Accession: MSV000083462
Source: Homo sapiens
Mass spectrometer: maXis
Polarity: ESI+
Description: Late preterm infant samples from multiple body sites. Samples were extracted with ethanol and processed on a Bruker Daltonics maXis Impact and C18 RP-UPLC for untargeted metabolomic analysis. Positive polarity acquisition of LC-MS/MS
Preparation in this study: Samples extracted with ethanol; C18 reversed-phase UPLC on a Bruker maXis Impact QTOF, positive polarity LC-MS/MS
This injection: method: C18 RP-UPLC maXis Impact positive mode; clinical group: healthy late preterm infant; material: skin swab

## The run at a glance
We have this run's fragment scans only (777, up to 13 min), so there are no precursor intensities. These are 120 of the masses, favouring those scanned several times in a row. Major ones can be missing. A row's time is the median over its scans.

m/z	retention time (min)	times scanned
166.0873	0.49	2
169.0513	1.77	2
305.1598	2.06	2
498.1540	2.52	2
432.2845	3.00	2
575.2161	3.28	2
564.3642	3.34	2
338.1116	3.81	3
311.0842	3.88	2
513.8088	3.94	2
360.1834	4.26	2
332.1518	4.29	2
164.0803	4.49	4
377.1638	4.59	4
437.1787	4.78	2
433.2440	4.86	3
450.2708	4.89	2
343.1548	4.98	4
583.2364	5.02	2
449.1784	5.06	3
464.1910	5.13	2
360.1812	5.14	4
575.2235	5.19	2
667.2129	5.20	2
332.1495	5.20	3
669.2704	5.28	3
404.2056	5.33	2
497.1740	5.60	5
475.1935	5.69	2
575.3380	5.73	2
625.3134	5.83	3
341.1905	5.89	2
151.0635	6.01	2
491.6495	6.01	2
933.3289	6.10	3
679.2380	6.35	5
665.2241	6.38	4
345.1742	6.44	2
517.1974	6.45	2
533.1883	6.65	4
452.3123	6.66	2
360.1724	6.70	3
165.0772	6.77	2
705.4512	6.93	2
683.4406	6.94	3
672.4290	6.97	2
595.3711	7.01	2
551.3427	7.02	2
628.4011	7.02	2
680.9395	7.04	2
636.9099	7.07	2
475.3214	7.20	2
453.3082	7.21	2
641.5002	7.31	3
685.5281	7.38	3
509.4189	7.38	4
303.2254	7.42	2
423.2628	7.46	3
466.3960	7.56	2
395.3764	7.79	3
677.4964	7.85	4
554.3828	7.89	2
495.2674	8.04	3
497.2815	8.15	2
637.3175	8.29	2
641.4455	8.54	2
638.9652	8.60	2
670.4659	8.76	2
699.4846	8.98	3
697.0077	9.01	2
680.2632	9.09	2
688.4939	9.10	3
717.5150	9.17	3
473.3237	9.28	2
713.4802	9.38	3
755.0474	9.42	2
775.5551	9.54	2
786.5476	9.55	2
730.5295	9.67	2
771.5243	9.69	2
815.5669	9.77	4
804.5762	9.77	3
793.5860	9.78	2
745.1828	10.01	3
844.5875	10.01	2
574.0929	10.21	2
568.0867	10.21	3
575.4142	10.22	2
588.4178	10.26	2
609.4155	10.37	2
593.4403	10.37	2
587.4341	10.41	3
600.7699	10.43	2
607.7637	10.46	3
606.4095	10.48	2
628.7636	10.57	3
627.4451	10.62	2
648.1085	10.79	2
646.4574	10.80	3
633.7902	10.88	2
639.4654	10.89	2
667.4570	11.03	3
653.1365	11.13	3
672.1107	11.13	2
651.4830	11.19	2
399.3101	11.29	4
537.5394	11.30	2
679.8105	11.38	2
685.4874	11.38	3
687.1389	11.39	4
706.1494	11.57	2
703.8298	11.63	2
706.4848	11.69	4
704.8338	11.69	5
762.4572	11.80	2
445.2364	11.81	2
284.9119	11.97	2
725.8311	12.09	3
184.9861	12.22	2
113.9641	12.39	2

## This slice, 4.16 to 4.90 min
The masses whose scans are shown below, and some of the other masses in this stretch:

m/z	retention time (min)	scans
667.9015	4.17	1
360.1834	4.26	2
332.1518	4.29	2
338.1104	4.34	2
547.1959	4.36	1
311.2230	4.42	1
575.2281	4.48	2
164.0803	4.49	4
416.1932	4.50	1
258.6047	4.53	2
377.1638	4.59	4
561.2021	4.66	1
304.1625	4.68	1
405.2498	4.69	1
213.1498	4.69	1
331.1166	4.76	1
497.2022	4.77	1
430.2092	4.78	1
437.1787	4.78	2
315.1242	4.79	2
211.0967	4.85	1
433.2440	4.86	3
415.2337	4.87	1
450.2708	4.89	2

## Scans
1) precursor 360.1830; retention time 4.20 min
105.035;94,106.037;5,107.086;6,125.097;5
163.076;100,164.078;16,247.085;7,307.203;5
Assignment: Tentatively Di(propylene glycol) dibenzoate, CC(COCC(C)OC(=O)c1ccccc1)OC(=O)c1ccccc1 (C20H22O5, [M+NH4]+).
Peaks:
105.035 = C7H5O+
107.086 = C8H11+
125.097 = C8H13O+
163.076 = C10H11O2+
Structure candidates for C20H22O5 [M+NH4]+, most likely first:
62% Di(propylene glycol) dibenzoate, CC(COCC(C)OC(=O)c1ccccc1)OC(=O)c1ccccc1
14% 2-(2-benzoyloxypropoxy)propyl benzoate, CC(COC(=O)c1ccccc1)OCC(C)OC(=O)c1ccccc1
6% 2-(1-benzoyloxypropan-2-yloxy)propyl benzoate, CC(COC(=O)c1ccccc1)OC(C)COC(=O)c1ccccc1
4% 3-(3-benzoyloxypropoxy)propyl benzoate, O=C(OCCCOCCCOC(=O)c1ccccc1)c1ccccc1
14% other

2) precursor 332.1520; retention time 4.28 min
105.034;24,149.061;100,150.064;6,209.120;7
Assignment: Likely Diethylene glycol dibenzoate, O=C(OCCOCCOC(=O)c1ccccc1)c1ccccc1 (C18H18O5, [M+NH4]+). Likely class: Benzene and substituted derivatives. A better scan would help confirm this.
Peaks:
105.034 = C7H5O+ benzoyl
149.061 = C9H9O2+ (*CCOC(=O)c1ccccc1)
Structure candidates for C18H18O5 [M+NH4]+, most likely first:
83% Diethylene glycol dibenzoate, O=C(OCCOCCOC(=O)c1ccccc1)c1ccccc1
17% other

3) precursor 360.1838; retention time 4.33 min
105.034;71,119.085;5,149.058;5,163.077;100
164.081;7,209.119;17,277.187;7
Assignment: Tentatively Di(propylene glycol) dibenzoate, CC(COCC(C)OC(=O)c1ccccc1)OC(=O)c1ccccc1 (C20H22O5, [M+NH4]+). Likely class: Benzene and substituted derivatives.
Peaks:
105.034 = C7H5O+
119.085 = C9H11+
149.058 = C9H9O2+
163.077 = C10H11O2+
209.119 = C12H17O3+
Structure candidates for C20H22O5 [M+NH4]+, most likely first:
62% Di(propylene glycol) dibenzoate, CC(COCC(C)OC(=O)c1ccccc1)OC(=O)c1ccccc1
14% 2-(2-benzoyloxypropoxy)propyl benzoate, CC(COC(=O)c1ccccc1)OCC(C)OC(=O)c1ccccc1
6% 2-(1-benzoyloxypropan-2-yloxy)propyl benzoate, CC(COC(=O)c1ccccc1)OC(C)COC(=O)c1ccccc1
4% 3-(3-benzoyloxypropoxy)propyl benzoate, O=C(OCCCOCCCOC(=O)c1ccccc1)c1ccccc1
14% other

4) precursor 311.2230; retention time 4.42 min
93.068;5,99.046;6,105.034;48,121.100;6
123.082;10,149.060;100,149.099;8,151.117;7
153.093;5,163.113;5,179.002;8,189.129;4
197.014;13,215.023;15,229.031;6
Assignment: Composition C18H31O4+; not identified further. A better scan would help confirm this.
Peaks:
105.034 = C7H5O+
121.100 = C9H13+
123.082 = C8H11O+
149.060 = C9H9O2+
163.113 = C11H15O+

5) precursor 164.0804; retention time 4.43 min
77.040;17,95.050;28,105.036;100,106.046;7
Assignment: Tentative composition C10H11O2+. What was isolated is the M+1 isotope of that ion.

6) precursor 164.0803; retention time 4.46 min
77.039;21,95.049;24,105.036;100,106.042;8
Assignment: Composition C10H11O2+; not identified further. What was isolated is the M+1 isotope of that ion.

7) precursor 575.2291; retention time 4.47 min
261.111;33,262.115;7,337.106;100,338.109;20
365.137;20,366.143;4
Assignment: Tentative composition C31H36NaO9+.

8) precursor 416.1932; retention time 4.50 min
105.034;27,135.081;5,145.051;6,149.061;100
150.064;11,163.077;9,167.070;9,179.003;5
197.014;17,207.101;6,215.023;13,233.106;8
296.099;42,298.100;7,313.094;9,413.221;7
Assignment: Tentative composition C19H30NO9+.
Peaks:
105.034 = C7H5O+
135.081 = C9H11O+
145.051 = C6H9O4+
149.061 = C9H9O2+
163.077 = C10H11O2+
167.070 = C9H11O3+
207.101 = C12H15O3+
296.099 = C10H18NO9+
313.094 = C14H17O8+

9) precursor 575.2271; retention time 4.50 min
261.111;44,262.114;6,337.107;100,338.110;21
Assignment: Tentative composition C31H36NaO9+.

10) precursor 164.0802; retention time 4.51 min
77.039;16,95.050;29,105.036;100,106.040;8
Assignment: Composition C10H11O2+; not identified further. What was isolated is the M+1 isotope of that ion.

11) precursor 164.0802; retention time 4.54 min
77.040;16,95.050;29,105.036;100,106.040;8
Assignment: Tentative composition C10H11O2+. What was isolated is the M+1 isotope of that ion.

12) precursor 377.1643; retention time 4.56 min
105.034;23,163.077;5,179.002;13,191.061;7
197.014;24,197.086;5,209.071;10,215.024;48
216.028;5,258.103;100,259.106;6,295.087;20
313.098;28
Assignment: Tentative formulas, best first: C18H25N4O3S+ 0.16. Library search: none.

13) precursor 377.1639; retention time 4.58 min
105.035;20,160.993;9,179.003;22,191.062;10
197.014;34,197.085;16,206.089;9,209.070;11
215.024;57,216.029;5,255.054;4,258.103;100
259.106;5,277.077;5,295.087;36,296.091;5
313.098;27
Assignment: Tentative formulas, best first: C18H25N4O3S+ 0.16. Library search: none.

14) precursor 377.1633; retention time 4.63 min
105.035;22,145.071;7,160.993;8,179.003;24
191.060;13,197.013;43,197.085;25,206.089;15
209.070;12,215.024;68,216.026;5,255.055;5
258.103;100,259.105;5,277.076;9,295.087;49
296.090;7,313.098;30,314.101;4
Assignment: Tentative formulas, best first: C18H25N4O3S+ 0.13. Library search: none.

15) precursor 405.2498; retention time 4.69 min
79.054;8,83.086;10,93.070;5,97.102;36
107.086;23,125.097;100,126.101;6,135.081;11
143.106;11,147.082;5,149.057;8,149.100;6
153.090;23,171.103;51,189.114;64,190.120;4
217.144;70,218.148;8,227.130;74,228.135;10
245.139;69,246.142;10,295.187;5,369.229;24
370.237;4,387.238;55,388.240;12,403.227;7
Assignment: Tentative composition C20H37O8+.
Peaks:
79.054 = C6H7+
83.086 = C6H11+
93.070 = C7H9+
97.102 = C7H13+
107.086 = C8H11+
125.097 = C8H13O+
135.081 = C9H11O+
143.106 = C8H15O2+
147.082 = C10H11O+
153.090 = C9H13O2+
171.103 = C9H15O3+
189.114 = C9H17O4+
217.144 = C11H21O4+
227.130 = C12H19O4+
245.139 = C12H21O5+
369.229 = C20H33O6+ loss of 2 H2O
387.238 = C20H35O7+ loss of H2O

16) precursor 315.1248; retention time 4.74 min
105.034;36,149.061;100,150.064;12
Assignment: Likely Diethylene glycol dibenzoate, O=C(OCCOCCOC(=O)c1ccccc1)c1ccccc1 or a close isomer (C18H18O5, [M+H]+).
Peaks:
105.034 = C7H5O+
149.061 = C9H9O2+
Structure candidates for C18H18O5 [M+H]+, most likely first:
48% Diethylene glycol dibenzoate, O=C(OCCOCCOC(=O)c1ccccc1)c1ccccc1
52% other

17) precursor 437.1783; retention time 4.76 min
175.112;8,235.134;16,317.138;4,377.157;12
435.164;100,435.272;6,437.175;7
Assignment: Likely formula C20H30O9 ([M+Na]+, ion C20H30NaO9+).

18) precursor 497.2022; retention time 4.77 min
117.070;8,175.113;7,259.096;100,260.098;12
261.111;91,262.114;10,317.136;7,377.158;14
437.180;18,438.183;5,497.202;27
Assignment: Likely formula C22H34O11 ([M+Na]+, ion C22H34NaO11+). A better scan would help confirm this.
Peaks:
117.070 = C9H9+
175.113 = C12H15O+
317.136 = C16H22NaO5+
497.202 = C22H34NaO11+ (precursor)

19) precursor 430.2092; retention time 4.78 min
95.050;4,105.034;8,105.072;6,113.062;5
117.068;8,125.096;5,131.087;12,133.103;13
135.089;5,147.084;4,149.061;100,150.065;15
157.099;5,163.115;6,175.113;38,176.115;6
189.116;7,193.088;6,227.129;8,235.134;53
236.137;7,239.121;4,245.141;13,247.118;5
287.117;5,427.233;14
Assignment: Likely formula C20H28O9 ([M+NH4]+, ion C20H32NO9+). A better scan would help confirm this.
Peaks:
95.050 = C6H7O+
105.034 = C7H5O+
117.068 = C9H9+
125.096 = C8H13O+
131.087 = C10H11+
133.103 = C10H13+
149.061 = C9H9O2+
175.113 = C12H15O+
193.088 = C11H13O3+
227.129 = C12H19O4+
235.134 = C14H19O3+
245.141 = C12H21O5+
247.118 = C11H19O6+

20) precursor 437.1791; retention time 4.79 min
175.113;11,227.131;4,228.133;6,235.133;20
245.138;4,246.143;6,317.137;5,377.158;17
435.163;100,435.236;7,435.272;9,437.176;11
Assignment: Likely formula C20H30O9 ([M+Na]+, ion C20H30NaO9+).

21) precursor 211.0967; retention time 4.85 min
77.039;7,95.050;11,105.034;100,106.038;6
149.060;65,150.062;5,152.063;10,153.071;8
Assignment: Likely 2-(2-Hydroxyethoxy)ethyl benzoate, O=C(OCCOCCO)c1ccccc1 (C11H14O4, [M+H]+).
Peaks:
77.039 = C6H5+ phenyl
95.050 = C6H7O+
105.034 = C7H5O+ benzoyl
149.060 = C9H9O2+ (*CCOC(=O)c1ccccc1)
Structure candidates for C11H14O4 [M+H]+, most likely first:
74% 2-(2-Hydroxyethoxy)ethyl benzoate, O=C(OCCOCCO)c1ccccc1
26% other

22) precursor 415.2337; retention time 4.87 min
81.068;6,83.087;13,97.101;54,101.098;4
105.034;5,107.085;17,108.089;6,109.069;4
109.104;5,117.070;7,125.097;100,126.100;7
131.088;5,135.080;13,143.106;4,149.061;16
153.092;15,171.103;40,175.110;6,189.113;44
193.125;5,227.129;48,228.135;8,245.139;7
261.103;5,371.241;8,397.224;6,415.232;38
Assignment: Tentative composition C21H35O8+.
Peaks:
81.068 = C6H9+
83.087 = C6H11+
97.101 = C7H13+
105.034 = C7H5O+
107.085 = C8H11+
117.070 = C9H9+
125.097 = C8H13O+
135.080 = C9H11O+
143.106 = C8H15O2+
149.061 = C9H9O2+
153.092 = C9H13O2+
171.103 = C9H15O3+
175.110 = C12H15O+
189.113 = C9H17O4+
227.129 = C12H19O4+
245.139 = C12H21O5+
371.241 = C20H35O6+ loss of CO2
397.224 = C21H33O7+ loss of H2O
415.232 = C21H35O8+ (precursor)

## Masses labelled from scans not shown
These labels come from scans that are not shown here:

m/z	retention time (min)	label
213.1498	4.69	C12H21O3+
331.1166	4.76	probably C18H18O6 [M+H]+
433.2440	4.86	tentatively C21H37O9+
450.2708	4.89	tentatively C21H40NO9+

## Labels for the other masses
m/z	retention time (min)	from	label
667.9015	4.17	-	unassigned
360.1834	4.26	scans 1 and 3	tentatively Di(propylene glycol) dibenzoate, C20H22O5 [M+NH4]+, usually a lab contaminant
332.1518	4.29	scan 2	likely Diethylene glycol dibenzoate, C18H18O5 [M+NH4]+, usually a lab contaminant
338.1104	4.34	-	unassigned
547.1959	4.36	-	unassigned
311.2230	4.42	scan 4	probably C18H31O4+
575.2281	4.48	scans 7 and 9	tentatively C31H36NaO9+
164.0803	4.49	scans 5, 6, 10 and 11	perhaps an isotope peak of C10H11O2+
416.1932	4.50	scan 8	tentatively C19H30NO9+
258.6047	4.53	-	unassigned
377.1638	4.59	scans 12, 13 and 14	unassigned
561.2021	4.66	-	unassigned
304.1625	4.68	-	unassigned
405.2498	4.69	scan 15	tentatively C20H37O8+
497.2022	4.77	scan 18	probably C22H34O11 [M+Na]+
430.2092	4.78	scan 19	probably C20H28O9 [M+NH4]+
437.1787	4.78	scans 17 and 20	probably C20H30O9 [M+Na]+
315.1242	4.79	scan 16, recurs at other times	likely Diethylene glycol dibenzoate or an isomer, C18H18O5 [M+H]+, usually a lab contaminant (perhaps background, or a peak's tail)
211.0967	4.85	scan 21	likely 2-(2-Hydroxyethoxy)ethyl benzoate, C11H14O4 [M+H]+, usually a lab contaminant
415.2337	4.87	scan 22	tentatively C21H35O8+